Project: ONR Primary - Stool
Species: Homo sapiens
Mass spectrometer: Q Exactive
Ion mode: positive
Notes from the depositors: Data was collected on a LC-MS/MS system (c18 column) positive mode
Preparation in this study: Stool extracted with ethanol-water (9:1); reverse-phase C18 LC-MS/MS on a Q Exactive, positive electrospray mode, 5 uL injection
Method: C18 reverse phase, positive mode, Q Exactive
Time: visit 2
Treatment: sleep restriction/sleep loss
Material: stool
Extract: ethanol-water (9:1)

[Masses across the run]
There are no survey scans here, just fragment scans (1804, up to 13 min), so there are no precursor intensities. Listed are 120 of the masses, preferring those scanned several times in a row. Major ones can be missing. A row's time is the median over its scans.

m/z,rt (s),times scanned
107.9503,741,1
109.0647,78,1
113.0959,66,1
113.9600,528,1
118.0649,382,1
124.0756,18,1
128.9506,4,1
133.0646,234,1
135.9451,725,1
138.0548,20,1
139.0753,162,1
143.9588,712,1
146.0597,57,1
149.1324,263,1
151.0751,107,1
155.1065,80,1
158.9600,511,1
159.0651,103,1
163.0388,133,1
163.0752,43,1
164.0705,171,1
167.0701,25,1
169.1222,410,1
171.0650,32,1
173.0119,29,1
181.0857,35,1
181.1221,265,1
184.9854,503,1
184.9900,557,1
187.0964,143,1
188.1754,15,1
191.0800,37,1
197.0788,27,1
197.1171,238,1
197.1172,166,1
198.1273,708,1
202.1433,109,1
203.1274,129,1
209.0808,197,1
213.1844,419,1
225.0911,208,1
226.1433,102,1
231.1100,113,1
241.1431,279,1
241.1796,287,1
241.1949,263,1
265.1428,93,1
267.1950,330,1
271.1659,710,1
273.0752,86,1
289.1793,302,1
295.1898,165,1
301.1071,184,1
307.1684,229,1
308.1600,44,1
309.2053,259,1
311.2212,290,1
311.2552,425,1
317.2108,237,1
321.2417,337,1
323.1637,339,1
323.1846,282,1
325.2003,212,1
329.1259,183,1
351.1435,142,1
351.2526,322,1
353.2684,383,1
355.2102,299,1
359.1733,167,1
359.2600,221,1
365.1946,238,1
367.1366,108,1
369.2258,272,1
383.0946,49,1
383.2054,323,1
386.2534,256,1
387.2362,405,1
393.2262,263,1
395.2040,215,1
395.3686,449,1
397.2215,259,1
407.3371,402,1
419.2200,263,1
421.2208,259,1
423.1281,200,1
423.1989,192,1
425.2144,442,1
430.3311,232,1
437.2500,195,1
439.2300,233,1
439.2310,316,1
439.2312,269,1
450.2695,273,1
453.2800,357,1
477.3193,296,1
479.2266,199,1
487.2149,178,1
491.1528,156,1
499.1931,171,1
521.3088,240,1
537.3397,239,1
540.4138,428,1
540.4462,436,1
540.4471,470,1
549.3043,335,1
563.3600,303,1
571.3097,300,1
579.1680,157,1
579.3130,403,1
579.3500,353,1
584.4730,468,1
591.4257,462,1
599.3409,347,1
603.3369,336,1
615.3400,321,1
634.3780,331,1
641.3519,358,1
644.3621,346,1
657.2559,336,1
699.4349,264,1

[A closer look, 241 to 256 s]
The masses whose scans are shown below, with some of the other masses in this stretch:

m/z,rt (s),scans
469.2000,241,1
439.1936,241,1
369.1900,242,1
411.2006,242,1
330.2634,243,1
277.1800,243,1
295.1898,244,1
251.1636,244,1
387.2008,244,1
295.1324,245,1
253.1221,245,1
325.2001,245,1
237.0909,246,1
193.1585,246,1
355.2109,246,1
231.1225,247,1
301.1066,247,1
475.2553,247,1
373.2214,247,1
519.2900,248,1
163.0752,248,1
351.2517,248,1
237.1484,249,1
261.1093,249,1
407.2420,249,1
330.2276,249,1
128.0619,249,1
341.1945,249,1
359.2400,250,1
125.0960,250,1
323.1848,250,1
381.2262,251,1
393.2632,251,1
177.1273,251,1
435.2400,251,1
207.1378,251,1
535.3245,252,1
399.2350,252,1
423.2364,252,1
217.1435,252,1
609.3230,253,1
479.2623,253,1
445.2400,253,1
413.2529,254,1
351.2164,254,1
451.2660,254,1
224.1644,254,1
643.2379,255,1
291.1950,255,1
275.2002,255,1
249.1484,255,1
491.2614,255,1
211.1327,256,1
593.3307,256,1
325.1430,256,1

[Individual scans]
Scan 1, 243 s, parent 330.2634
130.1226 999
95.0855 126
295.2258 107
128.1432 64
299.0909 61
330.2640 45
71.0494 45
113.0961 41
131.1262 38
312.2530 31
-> Ion formula C18H36NO4+; adduct and structure open. Confidence 0.99.
Fragment ions:
  330.2640 = precursor
  295.2258 = C18H31O3+
  130.1226 = C7H16NO+
  128.1432 = C8H18N+
  113.0961 = C7H13O+
  95.0855 = C7H11+
  71.0494 = C4H7O+

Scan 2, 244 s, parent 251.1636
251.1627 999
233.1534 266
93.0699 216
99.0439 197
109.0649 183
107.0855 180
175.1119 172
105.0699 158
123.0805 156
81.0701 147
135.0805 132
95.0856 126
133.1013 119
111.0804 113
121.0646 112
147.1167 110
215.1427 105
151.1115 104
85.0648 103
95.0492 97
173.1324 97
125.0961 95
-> Level 3: related to the [M+H-2H2O]+ ion of Dihydroartemisinin, CC1CCC2C(C)C(O)OC3OC4(C)CCC1C32OO4, with +H2 (+2.0157 Da). Ion formula C15H23O3+. Treat the relationship as a lead only.
Fragment ions:
  251.1627 = precursor
  233.1534 = C15H21O2+
  215.1427 = C15H19O+
  175.1119 = C12H15O+
  173.1324 = C13H17+
  151.1115 = C10H15O+
  147.1167 = C11H15+
  133.1013 = C10H13+
  121.0646 = C8H9O+
  111.0804 = C7H11O+
  109.0649 = C7H9O+
  107.0855 = C8H11+
  105.0699 = C8H9+
  95.0856 = C7H11+
  95.0492 = C6H7O+
  93.0699 = C7H9+
  85.0648 = C5H9O+
  81.0701 = C6H9+

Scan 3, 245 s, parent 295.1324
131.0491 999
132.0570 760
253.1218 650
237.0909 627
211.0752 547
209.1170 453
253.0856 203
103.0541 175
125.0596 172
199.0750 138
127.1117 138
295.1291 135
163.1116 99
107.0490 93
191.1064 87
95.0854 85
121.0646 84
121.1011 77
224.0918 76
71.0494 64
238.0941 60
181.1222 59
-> Ion formula C19H19O3+; adduct and structure open. Confidence 0.95.
Fragment ions:
  253.1218 = C17H17O2+
  253.0856 = C16H13O3+
  237.0909 = C16H13O2+
  211.0752 = C14H11O2+
  199.0750 = C13H11O2+
  191.1064 = C12H15O2+
  163.1116 = C11H15O+
  132.0570 = C9H8O+•
  131.0491 = C9H7O+
  125.0596 = C7H9O2+
  121.0646 = C8H9O+
  107.0490 = C7H7O+
  103.0541 = C8H7+
  95.0854 = C7H11+
  71.0494 = C4H7O+

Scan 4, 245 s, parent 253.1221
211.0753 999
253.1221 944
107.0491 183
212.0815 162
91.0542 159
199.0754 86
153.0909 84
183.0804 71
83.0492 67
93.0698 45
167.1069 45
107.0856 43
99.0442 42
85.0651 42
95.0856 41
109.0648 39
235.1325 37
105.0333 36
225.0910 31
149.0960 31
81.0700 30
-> Ion formula C17H17O2+; adduct and structure open. Confidence 0.99.
Fragment ions:
  253.1221 = precursor
  211.0753 = C14H11O2+
  199.0754 = C13H11O2+
  183.0804 = C13H11O+
  153.0909 = C9H13O2+
  107.0856 = C8H11+
  107.0491 = C7H7O+
  99.0442 = C5H7O2+
  95.0856 = C7H11+
  93.0698 = C7H9+
  91.0542 = C7H7+
  85.0651 = C5H9O+
  83.0492 = C5H7O+

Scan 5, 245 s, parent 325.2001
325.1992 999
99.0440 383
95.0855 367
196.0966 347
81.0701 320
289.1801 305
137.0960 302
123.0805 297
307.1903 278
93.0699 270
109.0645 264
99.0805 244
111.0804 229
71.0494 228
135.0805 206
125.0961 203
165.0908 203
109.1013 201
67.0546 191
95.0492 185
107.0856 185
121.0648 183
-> Ion formula C18H29O5+; adduct and structure open. Confidence 1.00.
Fragment ions:
  325.1992 = precursor
  307.1903 = C18H27O4+
  289.1801 = C18H25O3+
  165.0908 = C10H13O2+
  137.0960 = C9H13O+
  121.0648 = C8H9O+
  111.0804 = C7H11O+
  109.1013 = C8H13+
  109.0645 = C7H9O+
  107.0856 = C8H11+
  99.0805 = C6H11O+
  99.0440 = C5H7O2+
  95.0855 = C7H11+
  95.0492 = C6H7O+
  93.0699 = C7H9+
  81.0701 = C6H9+
  71.0494 = C4H7O+
  67.0546 = C5H7+

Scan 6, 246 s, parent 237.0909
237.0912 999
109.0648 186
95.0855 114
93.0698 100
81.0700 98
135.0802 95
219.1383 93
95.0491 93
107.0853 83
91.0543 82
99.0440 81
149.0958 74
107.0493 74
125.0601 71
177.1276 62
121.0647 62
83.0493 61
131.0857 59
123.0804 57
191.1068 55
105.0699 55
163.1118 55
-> Tentative composition C16H13O2+. Possibly formed in the source.

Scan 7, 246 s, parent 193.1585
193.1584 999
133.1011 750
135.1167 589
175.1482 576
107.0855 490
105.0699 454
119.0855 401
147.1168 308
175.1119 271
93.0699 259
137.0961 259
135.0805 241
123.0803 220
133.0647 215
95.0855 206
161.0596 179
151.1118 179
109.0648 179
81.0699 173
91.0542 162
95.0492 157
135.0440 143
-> Likely formula C13H20O ([M+H]+, ion C13H21O+). Confidence 0.76.
Fragment ions:
  193.1584 = precursor
  175.1482 = C13H19+
  151.1118 = C10H15O+
  147.1168 = C11H15+
  137.0961 = C9H13O+
  135.1167 = C10H15+
  133.1011 = C10H13+
  119.0855 = C9H11+
  109.0648 = C7H9O+
  107.0855 = C8H11+
  105.0699 = C8H9+
  95.0855 = C7H11+
  95.0492 = C6H7O+
  93.0699 = C7H9+
  91.0542 = C7H7+
  81.0699 = C6H9+
Ranked candidates for C13H20O [M+H]+:
  Ionone, CC(=O)C=CC1C(C)=CCCC1(C)C, p=0.09
  1-(3-methyl-6-prop-1-en-2-ylcyclohex-2-en-1-yl)propan-2-one, C=C(C)C1CCC(C)=CC1CC(C)=O, p=0.05
  pseudoionone, CC(=O)C=CC=C(C)CCC=C(C)C, p=0.04
  not listed, p=0.82

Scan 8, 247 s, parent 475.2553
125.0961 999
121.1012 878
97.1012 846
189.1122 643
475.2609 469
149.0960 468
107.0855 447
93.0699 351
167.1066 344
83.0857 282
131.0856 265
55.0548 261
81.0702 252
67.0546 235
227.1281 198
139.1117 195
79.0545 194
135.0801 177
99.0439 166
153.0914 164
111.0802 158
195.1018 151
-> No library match. Formula: undetermined. Fragments with one fitting formula: 167.1066 C10H15O2+, 153.0914 C9H13O2+, 149.0960 C10H13O+, 139.1117 C9H15O+, 131.0856 C10H11+, 111.0802 C7H11O+, 107.0855 C8H11+, 99.0439 C5H7O2+, 97.1012 C7H13+, 93.0699 C7H9+, 83.0857 C6H11+, 81.0702 C6H9+, 79.0545 C6H7+, 67.0546 C5H7+.

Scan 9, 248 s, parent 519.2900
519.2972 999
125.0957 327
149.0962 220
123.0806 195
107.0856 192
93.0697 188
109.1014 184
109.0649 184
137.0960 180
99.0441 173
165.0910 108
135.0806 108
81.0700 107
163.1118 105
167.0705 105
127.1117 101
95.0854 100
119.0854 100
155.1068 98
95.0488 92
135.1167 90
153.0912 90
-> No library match. Ranked ion formulas (unconfirmed): C24H43N2O10+ 0.32. Fragments with one fitting formula: 167.0705 C9H11O3+, 165.0910 C10H13O2+, 163.1118 C11H15O+, 155.1068 C9H15O2+, 153.0912 C9H13O2+, 149.0962 C10H13O+, 137.0960 C9H13O+, 135.1167 C10H15+, 127.1117 C8H15O+, 119.0854 C9H11+, 109.1014 C8H13+, 109.0649 C7H9O+, 107.0856 C8H11+, 99.0441 C5H7O2+, 95.0854 C7H11+, 95.0488 C6H7O+, 93.0697 C7H9+, 81.0700 C6H9+.

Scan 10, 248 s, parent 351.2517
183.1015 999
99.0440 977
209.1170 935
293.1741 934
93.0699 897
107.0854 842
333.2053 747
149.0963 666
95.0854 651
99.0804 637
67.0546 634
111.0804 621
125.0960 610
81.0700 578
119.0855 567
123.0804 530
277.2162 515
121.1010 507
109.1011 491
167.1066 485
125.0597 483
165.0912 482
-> Tentative composition C21H35O4+. Confidence 0.78.
Fragment ions:
  293.1741 = C17H25O4+
  277.2162 = C18H29O2+
  209.1170 = C12H17O3+
  183.1015 = C10H15O3+
  167.1066 = C10H15O2+
  165.0912 = C10H13O2+
  149.0963 = C10H13O+
  125.0597 = C7H9O2+
  119.0855 = C9H11+
  111.0804 = C7H11O+
  109.1011 = C8H13+
  107.0854 = C8H11+
  99.0804 = C6H11O+
  99.0440 = C5H7O2+
  95.0854 = C7H11+
  93.0699 = C7H9+
  81.0700 = C6H9+
  67.0546 = C5H7+

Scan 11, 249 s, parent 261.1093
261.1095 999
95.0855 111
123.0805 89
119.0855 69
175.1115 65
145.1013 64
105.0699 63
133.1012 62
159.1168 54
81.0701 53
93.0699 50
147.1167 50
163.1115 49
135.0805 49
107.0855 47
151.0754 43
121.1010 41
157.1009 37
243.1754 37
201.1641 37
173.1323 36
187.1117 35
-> Likely formula C13H18O4 ([M+Na]+, ion C13H18NaO4+). This scan alone may not settle the call. Confidence 0.76.
Fragment ions:
  261.1095 = precursor
  187.1117 = C13H15O+
  175.1115 = C12H15O+
  163.1115 = C11H15O+
  159.1168 = C12H15+
  157.1009 = C12H13+
  151.0754 = C9H11O2+
  147.1167 = C11H15+
  145.1013 = C11H13+
  133.1012 = C10H13+
  119.0855 = C9H11+
  107.0855 = C8H11+
  105.0699 = C8H9+
  95.0855 = C7H11+
  93.0699 = C7H9+
  81.0701 = C6H9+

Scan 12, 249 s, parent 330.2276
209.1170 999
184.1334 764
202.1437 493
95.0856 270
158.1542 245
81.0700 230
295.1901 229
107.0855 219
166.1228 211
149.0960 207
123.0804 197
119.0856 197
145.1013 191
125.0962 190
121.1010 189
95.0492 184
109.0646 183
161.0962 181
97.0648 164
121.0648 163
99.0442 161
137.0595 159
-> Tentative composition C17H32NO5+. This ion alone may not settle the call. Confidence 0.51.
Fragment ions:
  295.1901 = C17H27O4+
  202.1437 = C10H20NO3+
  184.1334 = C10H18NO2+
  166.1228 = C10H16NO+
  161.0962 = C11H13O+
  158.1542 = C9H20NO+
  149.0960 = C10H13O+
  145.1013 = C11H13+
  137.0595 = C8H9O2+
  121.0648 = C8H9O+
  119.0856 = C9H11+
  109.0646 = C7H9O+
  107.0855 = C8H11+
  99.0442 = C5H7O2+
  97.0648 = C6H9O+
  95.0856 = C7H11+
  95.0492 = C6H7O+
  81.0700 = C6H9+

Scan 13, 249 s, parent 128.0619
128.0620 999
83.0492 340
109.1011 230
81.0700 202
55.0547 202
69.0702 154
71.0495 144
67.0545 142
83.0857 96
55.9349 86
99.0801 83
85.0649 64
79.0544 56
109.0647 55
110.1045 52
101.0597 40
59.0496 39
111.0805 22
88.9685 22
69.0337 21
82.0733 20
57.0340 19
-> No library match. Formula: undetermined. Fragments with one fitting formula: 67.0545 C5H7+.

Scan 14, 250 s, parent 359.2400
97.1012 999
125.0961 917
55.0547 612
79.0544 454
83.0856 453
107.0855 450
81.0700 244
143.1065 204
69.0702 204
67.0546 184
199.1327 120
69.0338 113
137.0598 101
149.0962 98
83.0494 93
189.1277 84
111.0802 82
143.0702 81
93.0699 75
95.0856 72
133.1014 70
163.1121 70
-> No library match. Formula: undetermined. Fragments with one fitting formula: 163.1121 C11H15O+, 149.0962 C10H13O+, 143.1065 C8H15O2+, 143.0702 C7H11O3+, 137.0598 C8H9O2+, 133.1014 C10H13+, 111.0802 C7H11O+, 107.0855 C8H11+, 97.1012 C7H13+, 95.0856 C7H11+, 93.0699 C7H9+, 83.0856 C6H11+, 83.0494 C5H7O+, 81.0700 C6H9+, 79.0544 C6H7+, 69.0702 C5H9+, 69.0338 C4H5O+, 67.0546 C5H7+.

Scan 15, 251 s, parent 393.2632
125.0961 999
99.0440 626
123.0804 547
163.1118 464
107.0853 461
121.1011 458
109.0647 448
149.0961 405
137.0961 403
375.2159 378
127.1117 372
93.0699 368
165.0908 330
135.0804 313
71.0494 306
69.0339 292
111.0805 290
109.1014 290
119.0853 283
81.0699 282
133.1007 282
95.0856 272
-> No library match. Formula: undetermined. Fragments with one fitting formula: 163.1118 C11H15O+, 149.0961 C10H13O+, 137.0961 C9H13O+, 133.1007 C10H13+, 127.1117 C8H15O+, 119.0853 C9H11+, 111.0805 C7H11O+, 109.1014 C8H13+, 109.0647 C7H9O+, 107.0853 C8H11+, 99.0440 C5H7O2+, 95.0856 C7H11+, 93.0699 C7H9+, 81.0699 C6H9+, 71.0494 C4H7O+, 69.0339 C4H5O+.

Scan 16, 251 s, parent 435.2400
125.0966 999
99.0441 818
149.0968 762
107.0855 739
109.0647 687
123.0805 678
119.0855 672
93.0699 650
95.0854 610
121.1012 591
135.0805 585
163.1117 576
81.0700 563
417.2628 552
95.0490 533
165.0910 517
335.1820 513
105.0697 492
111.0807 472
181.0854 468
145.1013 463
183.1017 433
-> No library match. Formula: undetermined. Fragments with one fitting formula: 165.0910 C10H13O2+, 163.1117 C11H15O+, 145.1013 C11H13+, 119.0855 C9H11+, 111.0807 C7H11O+, 109.0647 C7H9O+, 107.0855 C8H11+, 105.0697 C8H9+, 99.0441 C5H7O2+, 95.0854 C7H11+, 95.0490 C6H7O+, 93.0699 C7H9+, 81.0700 C6H9+.

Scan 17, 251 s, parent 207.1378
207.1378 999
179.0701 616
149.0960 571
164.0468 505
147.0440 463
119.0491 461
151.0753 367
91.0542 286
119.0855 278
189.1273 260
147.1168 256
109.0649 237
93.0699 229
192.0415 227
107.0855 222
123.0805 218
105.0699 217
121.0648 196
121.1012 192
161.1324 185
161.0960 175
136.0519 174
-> Ion formula C13H19O2+; adduct and structure open. Confidence 0.99.
Fragment ions:
  207.1378 = precursor
  189.1273 = C13H17O+
  161.1324 = C12H17+
  161.0960 = C11H13O+
  151.0753 = C9H11O2+
  149.0960 = C10H13O+
  147.1168 = C11H15+
  136.0519 = C8H8O2+•
  121.0648 = C8H9O+
  119.0855 = C9H11+
  119.0491 = C8H7O+
  109.0649 = C7H9O+
  107.0855 = C8H11+
  105.0699 = C8H9+
  93.0699 = C7H9+
  91.0542 = C7H7+

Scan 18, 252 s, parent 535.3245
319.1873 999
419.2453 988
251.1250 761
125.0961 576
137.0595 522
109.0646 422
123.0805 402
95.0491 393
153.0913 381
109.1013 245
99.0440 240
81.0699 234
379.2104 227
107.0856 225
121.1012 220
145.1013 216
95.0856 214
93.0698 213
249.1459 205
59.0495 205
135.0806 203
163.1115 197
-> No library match. Formula: undetermined. Fragments with one fitting formula: 163.1115 C11H15O+, 153.0913 C9H13O2+, 145.1013 C11H13+, 109.1013 C8H13+, 109.0646 C7H9O+, 107.0856 C8H11+, 99.0440 C5H7O2+, 95.0856 C7H11+, 95.0491 C6H7O+, 93.0698 C7H9+, 81.0699 C6H9+, 59.0495 C3H7O+.

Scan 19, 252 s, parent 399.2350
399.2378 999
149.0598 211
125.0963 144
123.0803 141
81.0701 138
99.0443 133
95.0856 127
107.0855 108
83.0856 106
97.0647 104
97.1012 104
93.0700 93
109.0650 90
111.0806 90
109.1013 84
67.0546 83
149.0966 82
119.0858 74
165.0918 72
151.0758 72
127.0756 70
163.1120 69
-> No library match. Formula: undetermined. Fragments with one fitting formula: 163.1120 C11H15O+, 151.0758 C9H11O2+, 127.0756 C7H11O2+, 119.0858 C9H11+, 111.0806 C7H11O+, 109.1013 C8H13+, 109.0650 C7H9O+, 107.0855 C8H11+, 99.0443 C5H7O2+, 97.1012 C7H13+, 97.0647 C6H9O+, 95.0856 C7H11+, 93.0700 C7H9+, 83.0856 C6H11+, 81.0701 C6H9+, 67.0546 C5H7+.

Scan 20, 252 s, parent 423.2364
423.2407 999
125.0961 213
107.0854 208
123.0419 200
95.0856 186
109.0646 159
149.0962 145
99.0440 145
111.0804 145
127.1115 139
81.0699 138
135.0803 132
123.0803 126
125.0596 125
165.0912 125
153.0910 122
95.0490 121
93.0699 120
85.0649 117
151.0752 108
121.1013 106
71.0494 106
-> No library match. Formula: undetermined. Fragments with one fitting formula: 165.0912 C10H13O2+, 153.0910 C9H13O2+, 149.0962 C10H13O+, 127.1115 C8H15O+, 125.0596 C7H9O2+, 111.0804 C7H11O+, 109.0646 C7H9O+, 107.0854 C8H11+, 99.0440 C5H7O2+, 95.0856 C7H11+, 95.0490 C6H7O+, 93.0699 C7H9+, 85.0649 C5H9O+, 81.0699 C6H9+, 71.0494 C4H7O+.

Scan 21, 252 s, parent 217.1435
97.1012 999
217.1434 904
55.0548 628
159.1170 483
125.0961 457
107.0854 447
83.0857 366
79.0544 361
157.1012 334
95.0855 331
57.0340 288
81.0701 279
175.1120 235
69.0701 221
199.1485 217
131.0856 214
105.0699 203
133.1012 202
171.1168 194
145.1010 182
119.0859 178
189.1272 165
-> Likely formula C11H20O4 ([M+H]+, ion C11H21O4+). Confidence 0.89.
Fragment ions:
  217.1434 = precursor
  145.1010 = C11H13+
  133.1012 = C10H13+
  131.0856 = C10H11+
  119.0859 = C9H11+
  107.0854 = C8H11+
  105.0699 = C8H9+
  97.1012 = C7H13+
  95.0855 = C7H11+
  83.0857 = C6H11+
  81.0701 = C6H9+
  79.0544 = C6H7+
  69.0701 = C5H9+
  57.0340 = C3H5O+
  55.0548 = C4H7+

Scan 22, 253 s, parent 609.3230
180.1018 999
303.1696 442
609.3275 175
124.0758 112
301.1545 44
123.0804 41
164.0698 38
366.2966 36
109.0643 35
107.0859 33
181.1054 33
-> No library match. Formula: undetermined. Fragments with one fitting formula: 124.0758 C7H10NO+.

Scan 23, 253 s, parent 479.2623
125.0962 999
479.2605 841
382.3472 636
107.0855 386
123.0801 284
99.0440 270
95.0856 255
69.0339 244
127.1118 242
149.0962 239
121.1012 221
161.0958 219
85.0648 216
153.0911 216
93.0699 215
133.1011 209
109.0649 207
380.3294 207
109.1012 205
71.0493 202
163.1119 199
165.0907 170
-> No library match. Formula: undetermined. Fragments with one fitting formula: 163.1119 C11H15O+, 161.0958 C11H13O+, 153.0911 C9H13O2+, 149.0962 C10H13O+, 133.1011 C10H13+, 127.1118 C8H15O+, 109.1012 C8H13+, 109.0649 C7H9O+, 107.0855 C8H11+, 99.0440 C5H7O2+, 95.0856 C7H11+, 93.0699 C7H9+, 85.0648 C5H9O+, 71.0493 C4H7O+, 69.0339 C4H5O+.

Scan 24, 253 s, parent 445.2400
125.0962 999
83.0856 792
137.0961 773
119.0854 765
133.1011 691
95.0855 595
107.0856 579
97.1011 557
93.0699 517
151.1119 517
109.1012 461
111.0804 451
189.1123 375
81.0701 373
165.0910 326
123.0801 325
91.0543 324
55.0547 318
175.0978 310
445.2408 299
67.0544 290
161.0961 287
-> Tentative composition C20H38NaO9+. This ion alone may not settle the call. Confidence 0.86.
Fragment ions:
  445.2408 = precursor
  189.1123 = C9H17O4+
  165.0910 = C10H13O2+
  161.0961 = C11H13O+
  151.1119 = C10H15O+
  137.0961 = C9H13O+
  133.1011 = C10H13+
  119.0854 = C9H11+
  111.0804 = C7H11O+
  109.1012 = C8H13+
  107.0856 = C8H11+
  97.1011 = C7H13+
  95.0855 = C7H11+
  93.0699 = C7H9+
  91.0543 = C7H7+
  83.0856 = C6H11+
  81.0701 = C6H9+
  67.0544 = C5H7+
  55.0547 = C4H7+

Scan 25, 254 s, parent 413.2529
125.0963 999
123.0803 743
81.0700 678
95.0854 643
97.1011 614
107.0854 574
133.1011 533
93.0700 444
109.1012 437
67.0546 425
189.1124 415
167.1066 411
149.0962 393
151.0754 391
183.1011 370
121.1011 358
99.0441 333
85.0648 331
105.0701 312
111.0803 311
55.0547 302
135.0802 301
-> Tentative composition C22H37O7+. This scan alone may not settle the call. Confidence 0.81.
Fragment ions:
  189.1124 = C9H17O4+
  183.1011 = C10H15O3+
  167.1066 = C10H15O2+
  151.0754 = C9H11O2+
  149.0962 = C10H13O+
  133.1011 = C10H13+
  111.0803 = C7H11O+
  109.1012 = C8H13+
  107.0854 = C8H11+
  105.0701 = C8H9+
  99.0441 = C5H7O2+
  97.1011 = C7H13+
  95.0854 = C7H11+
  93.0700 = C7H9+
  85.0648 = C5H9O+
  81.0700 = C6H9+
  67.0546 = C5H7+
  55.0547 = C4H7+

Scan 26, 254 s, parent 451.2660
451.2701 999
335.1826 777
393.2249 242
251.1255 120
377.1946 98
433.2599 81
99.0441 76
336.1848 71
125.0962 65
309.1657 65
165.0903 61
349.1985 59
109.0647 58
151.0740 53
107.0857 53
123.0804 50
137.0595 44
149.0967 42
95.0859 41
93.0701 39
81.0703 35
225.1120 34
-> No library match. Ranked ion formulas (unconfirmed): C23H40NaO7+ 0.18. Fragments with one fitting formula: 109.0647 C7H9O+, 107.0857 C8H11+, 99.0441 C5H7O2+, 95.0859 C7H11+.

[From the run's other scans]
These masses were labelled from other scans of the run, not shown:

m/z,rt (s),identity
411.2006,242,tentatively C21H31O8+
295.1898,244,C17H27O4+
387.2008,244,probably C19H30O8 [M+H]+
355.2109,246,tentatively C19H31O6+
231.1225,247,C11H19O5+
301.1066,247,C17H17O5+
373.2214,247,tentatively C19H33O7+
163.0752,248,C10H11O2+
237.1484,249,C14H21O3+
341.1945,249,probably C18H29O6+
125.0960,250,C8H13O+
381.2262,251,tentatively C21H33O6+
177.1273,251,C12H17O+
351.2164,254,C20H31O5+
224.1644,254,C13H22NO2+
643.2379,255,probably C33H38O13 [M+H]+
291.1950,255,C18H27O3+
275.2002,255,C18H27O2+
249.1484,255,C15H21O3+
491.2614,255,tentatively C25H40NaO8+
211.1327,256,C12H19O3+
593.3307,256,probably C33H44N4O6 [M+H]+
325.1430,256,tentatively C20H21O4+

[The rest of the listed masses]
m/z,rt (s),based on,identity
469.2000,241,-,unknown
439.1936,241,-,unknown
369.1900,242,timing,probably [M+H-H2O]+ of the molecule that gives 387.2008 (C19H30O8)
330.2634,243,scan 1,C18H36NO4+
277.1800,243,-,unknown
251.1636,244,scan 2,C15H23O3+
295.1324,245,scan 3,C19H19O3+
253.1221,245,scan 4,C17H17O2+
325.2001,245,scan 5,C18H29O5+
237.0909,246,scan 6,tentatively C16H13O2+
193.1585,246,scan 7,probably C13H20O [M+H]+
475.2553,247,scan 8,unknown
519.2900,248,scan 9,unknown
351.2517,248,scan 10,tentatively C21H35O4+
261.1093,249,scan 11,probably C13H18O4 [M+Na]+
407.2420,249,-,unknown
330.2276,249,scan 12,tentatively C17H32NO5+
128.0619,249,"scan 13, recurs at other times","unknown (perhaps background, or a peak's tail)"
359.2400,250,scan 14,unknown
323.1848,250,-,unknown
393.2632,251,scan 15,unknown
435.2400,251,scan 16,unknown
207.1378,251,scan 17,C13H19O2+
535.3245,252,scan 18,unknown
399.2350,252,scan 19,unknown
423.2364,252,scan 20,unknown
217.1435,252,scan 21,probably C11H20O4 [M+H]+
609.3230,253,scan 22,unknown
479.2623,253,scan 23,unknown
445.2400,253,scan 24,tentatively C20H38NaO9+
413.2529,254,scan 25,tentatively C22H37O7+
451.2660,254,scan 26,unknown

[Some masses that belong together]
- At 244 s, 2 masses probably come from one molecule, C19H30O8: 387.2008 [M+H]+ and 369.1900 [M+H-H2O]+.